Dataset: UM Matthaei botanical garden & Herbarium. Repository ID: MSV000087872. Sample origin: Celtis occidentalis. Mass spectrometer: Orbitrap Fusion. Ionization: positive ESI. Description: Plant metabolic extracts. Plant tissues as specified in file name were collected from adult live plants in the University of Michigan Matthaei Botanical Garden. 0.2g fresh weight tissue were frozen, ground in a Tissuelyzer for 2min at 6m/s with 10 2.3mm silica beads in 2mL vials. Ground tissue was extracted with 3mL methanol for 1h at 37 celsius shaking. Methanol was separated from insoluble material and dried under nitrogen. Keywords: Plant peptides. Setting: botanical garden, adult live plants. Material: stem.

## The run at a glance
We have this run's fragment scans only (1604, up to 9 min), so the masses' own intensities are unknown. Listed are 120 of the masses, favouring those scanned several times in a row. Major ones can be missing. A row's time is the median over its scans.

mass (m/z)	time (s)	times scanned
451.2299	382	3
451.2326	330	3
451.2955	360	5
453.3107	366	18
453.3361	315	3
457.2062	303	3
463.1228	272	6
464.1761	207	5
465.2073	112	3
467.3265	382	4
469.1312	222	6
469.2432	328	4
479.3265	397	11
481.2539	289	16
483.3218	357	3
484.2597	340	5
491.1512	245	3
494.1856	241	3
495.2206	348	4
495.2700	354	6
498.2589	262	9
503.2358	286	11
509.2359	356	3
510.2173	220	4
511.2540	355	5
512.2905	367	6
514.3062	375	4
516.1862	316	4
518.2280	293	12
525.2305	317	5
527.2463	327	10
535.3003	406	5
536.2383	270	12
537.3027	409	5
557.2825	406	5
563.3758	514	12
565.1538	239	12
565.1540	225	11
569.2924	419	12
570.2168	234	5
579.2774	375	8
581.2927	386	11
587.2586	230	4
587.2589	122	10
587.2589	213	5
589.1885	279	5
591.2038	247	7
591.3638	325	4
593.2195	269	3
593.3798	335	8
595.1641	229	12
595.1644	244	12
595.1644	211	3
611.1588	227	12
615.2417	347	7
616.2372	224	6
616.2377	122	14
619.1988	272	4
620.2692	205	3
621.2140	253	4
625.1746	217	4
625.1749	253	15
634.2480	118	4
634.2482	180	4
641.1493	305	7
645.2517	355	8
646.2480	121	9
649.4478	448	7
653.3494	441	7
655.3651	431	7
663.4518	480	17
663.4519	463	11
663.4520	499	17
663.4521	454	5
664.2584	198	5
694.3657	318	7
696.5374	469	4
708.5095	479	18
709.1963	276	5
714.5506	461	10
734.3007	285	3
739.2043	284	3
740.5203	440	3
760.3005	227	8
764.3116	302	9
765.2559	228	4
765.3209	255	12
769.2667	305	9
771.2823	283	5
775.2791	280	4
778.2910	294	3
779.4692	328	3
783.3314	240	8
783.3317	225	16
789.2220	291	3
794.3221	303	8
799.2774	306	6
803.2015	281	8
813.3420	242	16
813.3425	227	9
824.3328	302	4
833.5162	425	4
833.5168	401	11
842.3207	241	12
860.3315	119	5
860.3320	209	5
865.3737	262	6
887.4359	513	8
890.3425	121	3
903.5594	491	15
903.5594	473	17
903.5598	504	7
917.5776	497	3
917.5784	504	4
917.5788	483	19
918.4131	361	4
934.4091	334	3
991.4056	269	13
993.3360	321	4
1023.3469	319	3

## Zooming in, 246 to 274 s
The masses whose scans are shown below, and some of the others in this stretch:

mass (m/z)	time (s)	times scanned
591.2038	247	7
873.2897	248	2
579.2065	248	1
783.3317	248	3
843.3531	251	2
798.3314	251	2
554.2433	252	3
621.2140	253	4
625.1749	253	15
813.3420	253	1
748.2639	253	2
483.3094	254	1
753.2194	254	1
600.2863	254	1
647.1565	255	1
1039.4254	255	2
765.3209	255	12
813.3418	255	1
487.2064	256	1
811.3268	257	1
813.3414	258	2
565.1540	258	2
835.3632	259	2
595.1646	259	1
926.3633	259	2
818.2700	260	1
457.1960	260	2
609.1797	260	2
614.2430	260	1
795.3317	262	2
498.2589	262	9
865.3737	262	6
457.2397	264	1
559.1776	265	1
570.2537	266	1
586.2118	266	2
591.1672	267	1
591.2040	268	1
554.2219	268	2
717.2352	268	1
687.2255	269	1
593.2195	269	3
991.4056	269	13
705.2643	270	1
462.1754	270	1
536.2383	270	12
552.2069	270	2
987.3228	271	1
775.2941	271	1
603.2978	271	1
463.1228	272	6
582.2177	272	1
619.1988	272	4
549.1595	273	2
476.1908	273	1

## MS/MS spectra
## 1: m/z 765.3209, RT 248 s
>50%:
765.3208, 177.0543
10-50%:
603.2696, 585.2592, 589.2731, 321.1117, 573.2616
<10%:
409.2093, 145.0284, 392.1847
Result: Mass differences fit C6H10O5 to 603.2696, C6H12O6 to 585.2592. No confident formula. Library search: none.

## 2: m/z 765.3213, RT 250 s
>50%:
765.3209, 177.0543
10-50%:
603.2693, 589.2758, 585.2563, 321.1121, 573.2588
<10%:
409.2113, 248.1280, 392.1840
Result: Mass differences fit C6H10O5 to 603.2693, C6H12O6 to 585.2563. No confident formula. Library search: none.

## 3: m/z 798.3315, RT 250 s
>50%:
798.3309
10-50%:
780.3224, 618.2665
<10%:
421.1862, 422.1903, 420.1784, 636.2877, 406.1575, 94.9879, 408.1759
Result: Mass differences fit H2O to 780.3224, C6H12O6 to 618.2665. No confident formula. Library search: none.

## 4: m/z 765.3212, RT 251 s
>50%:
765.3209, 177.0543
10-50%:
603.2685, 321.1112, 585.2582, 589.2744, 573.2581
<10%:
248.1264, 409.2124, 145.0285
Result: Mass differences fit C6H10O5 to 603.2685, C6H12O6 to 585.2582. No confident formula. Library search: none.

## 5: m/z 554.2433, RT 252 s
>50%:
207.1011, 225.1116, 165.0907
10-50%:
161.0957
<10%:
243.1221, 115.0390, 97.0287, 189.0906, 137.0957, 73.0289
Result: C23H40NO14+; most likely C23H36O14 as [M+NH4]+. No structure assigned. Confidence 0.99.
Peak assignments: 73.0289 = C3H5O2+ | 97.0287 = C5H5O2+ | 115.0390 = C5H7O3+ | 137.0957 = C9H13O+ | 161.0957 = C11H13O+ | 165.0907 = C10H13O2+ | 189.0906 = C12H13O2+ | 207.1011 = C12H15O3+ | 225.1116 = C12H17O4+ | 243.1221 = C12H19O5+

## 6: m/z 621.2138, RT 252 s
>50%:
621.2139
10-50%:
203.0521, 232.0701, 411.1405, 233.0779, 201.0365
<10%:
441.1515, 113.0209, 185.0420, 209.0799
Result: C28H38NaO14+; most likely C28H38O14 as [M+Na]+. No structure assigned. Confidence 1.00.
Peak assignments: 113.0209 = C3H6NaO3+ | 185.0420 = C6H10NaO5+ | 201.0365 = C6H10NaO6+ | 203.0521 = C6H12NaO6+ | 232.0701 = C11H13NaO4+• | 233.0779 = C11H14NaO4+ | 411.1405 = C21H24NaO7+ | 441.1515 = C22H26NaO8+ (C6H12O6 lost) | 621.2139 = C28H38NaO14+ (precursor)
Chance of each structure for C28H38O14 [M+Na]+: COc1cc(C(OC2OC(CO)C(O)C(O)C2O)C(CO)Oc2c(OC)cc(C=CCO)cc2OC)cc(OC)c1O 0.49 | COc1cc(C(O)C(COC2OC(CO)C(O)C(O)C2O)Oc2c(OC)cc(CC=CO)cc2OC)cc(OC)c1O 0.10 | COc1cc(C(O)C(COC2C(O)OC(CO)C(O)C2O)Oc2c(OC)cc(C=CCO)cc2OC)cc(OC)c1O 0.04 | none of these 0.37

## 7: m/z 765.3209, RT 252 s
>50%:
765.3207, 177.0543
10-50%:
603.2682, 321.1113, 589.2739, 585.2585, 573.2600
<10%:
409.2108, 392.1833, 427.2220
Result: Mass differences fit C6H10O5 to 603.2682, C6H12O6 to 585.2585. No confident formula. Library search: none.

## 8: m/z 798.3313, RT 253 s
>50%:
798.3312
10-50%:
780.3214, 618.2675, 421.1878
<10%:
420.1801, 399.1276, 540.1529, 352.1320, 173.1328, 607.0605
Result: Mass differences fit H2O to 780.3214, C6H12O6 to 618.2675. By mass alone: 173.1328 C13H17+. No confident formula. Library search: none.

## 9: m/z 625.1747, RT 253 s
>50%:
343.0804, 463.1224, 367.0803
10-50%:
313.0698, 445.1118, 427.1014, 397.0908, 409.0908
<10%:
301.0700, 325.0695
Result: Composition C28H33O16+; not identified further. Confidence 1.00. Likely class: Flavonoids.
Peak assignments: 301.0700 = C16H13O6+ | 313.0698 = C17H13O6+ | 325.0695 = C18H13O6+ | 343.0804 = C18H15O7+ | 367.0803 = C20H15O7+ | 397.0908 = C21H17O8+ | 427.1014 = C22H19O9+ (C6H14O7 lost) | 445.1118 = C22H21O10+ (C6H12O6 lost) | 463.1224 = C22H23O11+ (C6H10O5 lost)

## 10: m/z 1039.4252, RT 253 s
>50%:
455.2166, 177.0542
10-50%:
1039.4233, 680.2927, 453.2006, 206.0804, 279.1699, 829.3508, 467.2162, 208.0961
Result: Best ion formula, uncertain: C44H72NaO26+. Another ion of the same compound would help confirm this.

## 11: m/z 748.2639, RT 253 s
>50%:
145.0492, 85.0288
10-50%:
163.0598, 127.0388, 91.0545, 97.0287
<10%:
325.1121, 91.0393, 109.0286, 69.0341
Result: Best ion formula, uncertain: C32H46NO19+. This scan alone may not settle the call. Confidence 0.57.
Peak assignments: 85.0288 = C4H5O2+ | 91.0393 = C3H7O3+ | 91.0545 = C7H7+ | 97.0287 = C5H5O2+ | 127.0388 = C6H7O3+ | 145.0492 = C6H9O4+ | 163.0598 = C6H11O5+ | 325.1121 = C12H21O10+

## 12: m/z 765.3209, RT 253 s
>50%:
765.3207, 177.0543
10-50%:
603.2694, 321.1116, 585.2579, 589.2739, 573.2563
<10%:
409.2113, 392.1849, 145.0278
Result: Mass differences fit C6H10O5 to 603.2694, C6H12O6 to 585.2579. No confident formula. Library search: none.

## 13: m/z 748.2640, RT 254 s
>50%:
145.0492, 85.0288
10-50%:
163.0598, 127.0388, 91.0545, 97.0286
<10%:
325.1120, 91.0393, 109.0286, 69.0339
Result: Best ion formula, uncertain: C32H46NO19+. This scan alone may not settle the call. Confidence 0.70.
Peak assignments: 85.0288 = C4H5O2+ | 91.0393 = C3H7O3+ | 91.0545 = C7H7+ | 97.0286 = C5H5O2+ | 127.0388 = C6H7O3+ | 145.0492 = C6H9O4+ | 163.0598 = C6H11O5+ | 325.1120 = C12H21O10+

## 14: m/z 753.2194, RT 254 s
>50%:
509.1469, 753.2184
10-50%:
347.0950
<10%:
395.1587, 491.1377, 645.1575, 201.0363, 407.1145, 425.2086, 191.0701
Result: Best ion formula, uncertain: C32H42NaO19+. Confidence 0.75.
Peak assignments: 347.0950 = C12H20NaO10+ | 509.1469 = C18H30NaO15+ | 753.2184 = C32H42NaO19+ (precursor)

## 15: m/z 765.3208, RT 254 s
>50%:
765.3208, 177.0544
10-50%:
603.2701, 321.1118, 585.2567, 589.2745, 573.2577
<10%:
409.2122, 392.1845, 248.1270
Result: Mass differences fit C6H10O5 to 603.2701, C6H12O6 to 585.2567. No confident formula. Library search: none.

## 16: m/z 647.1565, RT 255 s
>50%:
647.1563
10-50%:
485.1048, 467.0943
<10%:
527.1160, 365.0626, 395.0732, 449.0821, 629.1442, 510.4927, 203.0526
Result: C28H32NaO16+; most likely C28H32O16 as [M+Na]+. No structure assigned. Confidence 0.98.
Peak assignments: 203.0526 = C6H12NaO6+ | 365.0626 = C18H14NaO7+ | 395.0732 = C19H16NaO8+ | 467.0943 = C22H20NaO10+ (C6H12O6 lost) | 485.1048 = C22H22NaO11+ (C6H10O5 lost) | 527.1160 = C24H24NaO12+ (C4H8O4 lost) | 647.1563 = C28H32NaO16+ (precursor)
Chance of each structure for C28H32O16 [M+Na]+: 7-O-glucosylisoscoparin, COc1cc(-c2cc(=O)c3c(O)c(C4OC(CO)C(O)C(O)C4O)c(OC4OC(CO)C(O)C(O)C4O)cc3o2)ccc1O 0.10 | Isoscoparin 2''-O-glucoside, COc1cc(-c2cc(=O)c3c(O)c(C4OC(CO)C(O)C(O)C4OC4OC(CO)C(O)C(O)C4O)c(O)cc3o2)ccc1O 0.03 | none of these 0.87

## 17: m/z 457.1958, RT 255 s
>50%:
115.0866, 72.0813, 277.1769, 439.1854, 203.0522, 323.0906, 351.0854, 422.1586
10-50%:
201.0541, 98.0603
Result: Mass differences fit H2O to 439.1854, H2O + NH3 to 422.1586. By mass alone: 115.0866 C5H11N2O+, 98.0603 C5H8NO+, 72.0813 C4H10N+. Candidate ion formulas, none certain: C22H30N2NaO7+, score 0.29; C19H30ClN6O5+, score 0.10. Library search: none.

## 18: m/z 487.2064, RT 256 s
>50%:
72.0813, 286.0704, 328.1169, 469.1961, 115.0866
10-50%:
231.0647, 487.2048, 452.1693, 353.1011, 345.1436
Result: Best ion formula, uncertain: C25H31N2O8+. This scan alone may not settle the call. Confidence 0.58.
Peak assignments: 72.0813 = C4H10N+ | 115.0866 = C5H11N2O+ | 231.0647 = C13H11O4+ | 286.0704 = C15H12NO5+ | 328.1169 = C18H18NO5+ (C7H13NO3 lost) | 345.1436 = C18H21N2O5+ (C7H10O3 lost) | 353.1011 = C20H17O6+ (C5H14N2O2 lost) | 452.1693 = C25H26NO7+ (H2O + NH3 lost) | 469.1961 = C25H29N2O7+ (H2O lost) | 487.2048 = C25H31N2O8+ (precursor)

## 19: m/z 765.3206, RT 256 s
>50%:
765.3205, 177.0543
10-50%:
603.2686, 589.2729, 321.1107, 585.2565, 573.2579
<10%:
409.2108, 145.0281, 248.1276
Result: Mass differences fit C6H10O5 to 603.2686, C6H12O6 to 585.2565. No confident formula. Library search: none.

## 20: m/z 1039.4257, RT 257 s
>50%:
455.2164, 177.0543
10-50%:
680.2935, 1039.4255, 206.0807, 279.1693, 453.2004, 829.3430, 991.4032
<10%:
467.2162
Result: Best ion formula, uncertain: C44H72NaO26+. Another ion of the same compound would help confirm this.

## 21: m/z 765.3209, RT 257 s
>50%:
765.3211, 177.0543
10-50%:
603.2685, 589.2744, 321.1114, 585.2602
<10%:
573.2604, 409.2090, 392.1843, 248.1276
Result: Mass differences fit C6H10O5 to 603.2685, C6H12O6 to 585.2602. No confident formula. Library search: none.

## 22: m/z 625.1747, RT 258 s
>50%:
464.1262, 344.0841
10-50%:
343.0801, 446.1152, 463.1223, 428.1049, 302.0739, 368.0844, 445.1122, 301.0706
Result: Appears at about the same time as scan 16, and together they fit one molecule, C28H32O16, as [M+Na]+ there and [M+H]+ here. That would make the ion C28H33O16+.

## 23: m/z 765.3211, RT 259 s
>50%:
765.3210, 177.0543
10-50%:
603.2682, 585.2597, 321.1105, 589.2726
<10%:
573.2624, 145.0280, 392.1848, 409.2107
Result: Mass differences fit C6H10O5 to 603.2682, C6H12O6 to 585.2597. No confident formula. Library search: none.

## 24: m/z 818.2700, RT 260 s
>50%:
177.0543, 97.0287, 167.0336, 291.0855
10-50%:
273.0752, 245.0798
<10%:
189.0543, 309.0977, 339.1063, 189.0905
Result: Best ion formula, uncertain: C35H48NO21+. Confidence 0.60.
Peak assignments: 97.0287 = C5H5O2+ | 167.0336 = C8H7O4+ | 177.0543 = C10H9O3+ | 189.0543 = C11H9O3+ | 245.0798 = C14H13O4+ | 273.0752 = C15H13O5+ | 291.0855 = C15H15O6+ | 309.0977 = C15H17O7+ | 339.1063 = C16H19O8+

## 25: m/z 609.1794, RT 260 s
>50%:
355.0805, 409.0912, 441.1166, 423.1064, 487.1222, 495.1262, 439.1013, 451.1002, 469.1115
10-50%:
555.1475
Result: C28H33O15+; most likely C28H32O15 as [M+H]+. No structure assigned.

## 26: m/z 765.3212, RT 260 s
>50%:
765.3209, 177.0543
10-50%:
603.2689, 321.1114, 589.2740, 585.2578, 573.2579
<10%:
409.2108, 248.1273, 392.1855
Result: Mass differences fit C6H10O5 to 603.2689, C6H12O6 to 585.2578. No confident formula. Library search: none.

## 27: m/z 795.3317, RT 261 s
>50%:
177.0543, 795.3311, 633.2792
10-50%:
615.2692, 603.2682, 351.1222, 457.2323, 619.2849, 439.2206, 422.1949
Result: Mass differences fit C6H10O5 to 633.2792, C6H12O6 to 615.2692. No confident formula. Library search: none.

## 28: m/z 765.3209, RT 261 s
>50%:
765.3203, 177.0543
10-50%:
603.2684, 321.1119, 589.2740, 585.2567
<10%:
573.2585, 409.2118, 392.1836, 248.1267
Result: Mass differences fit C6H10O5 to 603.2684, C6H12O6 to 585.2567. No confident formula. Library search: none.

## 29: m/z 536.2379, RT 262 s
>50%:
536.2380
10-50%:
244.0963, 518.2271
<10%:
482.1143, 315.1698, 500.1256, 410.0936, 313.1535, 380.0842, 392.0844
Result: Mass differences fit H2O to 518.2271. Candidate ion formulas, none certain: C27H33F3N3O5+, score 0.16. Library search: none.

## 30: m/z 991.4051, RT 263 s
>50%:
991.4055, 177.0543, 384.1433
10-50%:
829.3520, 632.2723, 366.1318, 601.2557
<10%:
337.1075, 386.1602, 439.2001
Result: Mass differences fit C6H10O5 to 829.3520. No confident formula. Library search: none.

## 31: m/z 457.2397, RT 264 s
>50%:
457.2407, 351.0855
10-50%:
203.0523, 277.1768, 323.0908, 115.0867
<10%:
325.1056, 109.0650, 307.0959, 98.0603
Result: Composition C21H38NaO9+; not identified further. This scan alone may not settle the call.

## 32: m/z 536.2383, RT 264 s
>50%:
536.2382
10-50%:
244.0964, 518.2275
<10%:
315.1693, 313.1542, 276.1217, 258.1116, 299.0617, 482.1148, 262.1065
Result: Mass differences fit H2O to 518.2275. Candidate ion formulas, none certain: C25H40NNaO8P+, score 0.69; C29H34N3O7+, score 0.23. If right, neutral C25H40NO8P, [M+Na]+. If C25H40NNaO8P+: peaks explained: 518.2275 C25H38NNaO7P+, 315.1693 C14H29NaO4P+, 313.1542 C14H27NaO4P+, 244.0964 C14H14NO3+. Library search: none.

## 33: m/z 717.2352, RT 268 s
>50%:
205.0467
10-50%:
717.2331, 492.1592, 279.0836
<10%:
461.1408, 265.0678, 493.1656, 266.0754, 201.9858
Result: Best ion formula, uncertain: C33H42NaO16+. This scan alone may not settle the call. Confidence 0.79.
Peak assignments: 205.0467 = C9H10NaO4+ | 279.0836 = C12H16NaO6+ | 492.1592 = C22H29NaO11+• | 717.2331 = C33H42NaO16+ (precursor)

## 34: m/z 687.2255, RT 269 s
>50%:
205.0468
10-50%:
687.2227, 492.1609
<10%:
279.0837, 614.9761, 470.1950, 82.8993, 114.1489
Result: Best ion formula, uncertain: C32H40NaO15+. Confidence 0.53.
Peak assignments: 205.0468 = C9H10NaO4+ | 279.0837 = C12H16NaO6+ | 687.2227 = C32H40NaO15+ (precursor)

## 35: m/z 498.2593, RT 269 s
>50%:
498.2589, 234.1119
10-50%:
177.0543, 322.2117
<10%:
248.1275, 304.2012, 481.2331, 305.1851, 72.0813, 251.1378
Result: Level 3: C27H35N3O6 | [M+H]+ | Di-feruloyl-spermidine or isomer | COc1cc(C=CC(=O)NCCCCNCCCNC(=O)C=Cc2ccc(O)c(OC)c2)ccc1O.
Peak assignments: 177.0543 = C10H9O3+ | 234.1119 = C13H16NO3+ | 305.1851 = C17H25N2O3+ (C10H11NO3 lost) | 322.2117 = C17H28N3O3+ (C10H8O3 lost) | 498.2589 = C27H36N3O6+ (precursor)

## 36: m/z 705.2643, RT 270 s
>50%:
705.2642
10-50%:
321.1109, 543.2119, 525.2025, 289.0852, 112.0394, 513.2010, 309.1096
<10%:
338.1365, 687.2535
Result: Mass differences fit H2O to 687.2535, C6H10O5 to 543.2119, C6H12O6 to 525.2025. Candidate ion formulas, none certain: C37H41N2O12+, score 0.50. If right, neutral C37H40N2O12, [M+H]+. If C37H41N2O12+: fragment formulas: 687.2535 C37H39N2O11+, 543.2119 C31H31N2O7+, 525.2025 C31H29N2O6+, 513.2010 C30H29N2O6+, 321.1109 C20H17O4+, 309.1096 C14H17N2O6+, 289.0852 C19H13O3+, 112.0394 C5H6NO2+. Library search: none.

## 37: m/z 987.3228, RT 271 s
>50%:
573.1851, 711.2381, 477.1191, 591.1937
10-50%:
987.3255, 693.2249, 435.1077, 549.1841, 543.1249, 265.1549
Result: No confident formula. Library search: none.

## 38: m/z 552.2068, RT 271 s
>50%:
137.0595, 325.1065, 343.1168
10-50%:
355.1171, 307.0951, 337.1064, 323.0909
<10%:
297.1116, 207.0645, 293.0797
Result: [M+NH4]+ of C26H30O12; a weak lead is Aegineoside, COc1cc(C2Oc3c(OC)cc(C=CC(=O)O)cc3C2CO)ccc1OC1OC(CO)C(O)C(O)C1O or something close to it. Confidence 0.51.
Peak assignments: 137.0595 = C8H9O2+ | 207.0645 = C11H11O4+ | 293.0797 = C18H13O4+ | 297.1116 = C18H17O4+ | 325.1065 = C19H17O5+ | 343.1168 = C19H19O6+ | 355.1171 = C20H19O6+ (C6H15NO6 lost)

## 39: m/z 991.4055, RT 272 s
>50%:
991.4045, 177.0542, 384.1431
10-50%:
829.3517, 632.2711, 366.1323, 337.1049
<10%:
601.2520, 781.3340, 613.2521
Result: Mass differences fit C6H10O5 to 829.3517. No confident formula. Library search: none.

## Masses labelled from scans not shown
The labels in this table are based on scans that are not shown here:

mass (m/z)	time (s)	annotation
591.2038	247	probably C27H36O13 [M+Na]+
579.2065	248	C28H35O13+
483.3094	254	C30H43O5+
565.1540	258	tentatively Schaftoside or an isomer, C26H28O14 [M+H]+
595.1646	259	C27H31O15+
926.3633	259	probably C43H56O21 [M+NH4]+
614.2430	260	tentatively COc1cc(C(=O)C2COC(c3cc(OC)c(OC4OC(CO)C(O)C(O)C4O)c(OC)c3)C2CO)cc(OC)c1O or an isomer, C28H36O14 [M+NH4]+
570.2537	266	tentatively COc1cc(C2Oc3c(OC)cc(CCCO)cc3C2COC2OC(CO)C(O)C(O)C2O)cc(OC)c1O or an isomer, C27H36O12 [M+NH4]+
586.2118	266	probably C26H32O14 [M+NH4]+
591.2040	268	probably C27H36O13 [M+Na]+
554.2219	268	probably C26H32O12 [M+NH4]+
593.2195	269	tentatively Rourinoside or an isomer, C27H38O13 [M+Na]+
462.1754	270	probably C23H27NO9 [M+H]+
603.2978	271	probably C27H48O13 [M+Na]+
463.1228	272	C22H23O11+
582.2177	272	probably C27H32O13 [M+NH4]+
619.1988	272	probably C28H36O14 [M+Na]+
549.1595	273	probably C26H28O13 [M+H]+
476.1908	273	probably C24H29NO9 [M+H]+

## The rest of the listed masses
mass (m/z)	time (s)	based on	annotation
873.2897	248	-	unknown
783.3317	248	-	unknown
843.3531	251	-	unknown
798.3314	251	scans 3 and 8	unknown
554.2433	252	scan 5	probably C23H36O14 [M+NH4]+
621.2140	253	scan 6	probably C28H38O14 [M+Na]+
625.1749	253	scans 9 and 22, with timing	probably [M+H]+ of the molecule that gives 647.1565 (C28H32O16)
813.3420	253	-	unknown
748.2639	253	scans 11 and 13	tentatively C32H46NO19+
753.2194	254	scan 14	tentatively C32H42NaO19+
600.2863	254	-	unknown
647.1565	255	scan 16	probably C28H32O16 [M+Na]+
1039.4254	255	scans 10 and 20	tentatively C44H72NaO26+
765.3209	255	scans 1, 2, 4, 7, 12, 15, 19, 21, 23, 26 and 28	unknown
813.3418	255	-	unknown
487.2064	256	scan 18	tentatively C25H31N2O8+
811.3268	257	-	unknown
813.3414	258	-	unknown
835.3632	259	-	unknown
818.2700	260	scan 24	tentatively C35H48NO21+
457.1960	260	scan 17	unknown
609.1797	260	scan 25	probably C28H32O15 [M+H]+
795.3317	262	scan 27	unknown
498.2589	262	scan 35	tentatively Di-feruloyl-spermidine or an isomer, C27H35N3O6 [M+H]+
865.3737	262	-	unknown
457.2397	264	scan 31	probably C21H38NaO9+
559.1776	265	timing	probably [M+Na]+ of the molecule that gives 554.2219 (C26H32O12)
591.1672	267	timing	probably [M+Na]+ of the molecule that gives 586.2118 (C26H32O14)
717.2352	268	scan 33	tentatively C33H42NaO16+
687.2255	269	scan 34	tentatively C32H40NaO15+
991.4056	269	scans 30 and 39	unknown
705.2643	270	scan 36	unknown
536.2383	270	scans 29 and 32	unknown
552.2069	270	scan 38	tentatively Aegineoside or an isomer, C26H30O12 [M+NH4]+
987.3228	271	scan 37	unknown
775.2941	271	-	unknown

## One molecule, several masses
- At 255 s, 2 masses probably come from one molecule, C28H32O16: 647.1565 [M+Na]+ and 625.1749 [M+H]+.
- At 266 s, 2 masses probably come from one molecule, C26H32O14: 586.2118 [M+NH4]+ and 591.1672 [M+Na]+.
- At 268 s, 2 masses probably come from one molecule, C26H32O12: 554.2219 [M+NH4]+ and 559.1776 [M+Na]+.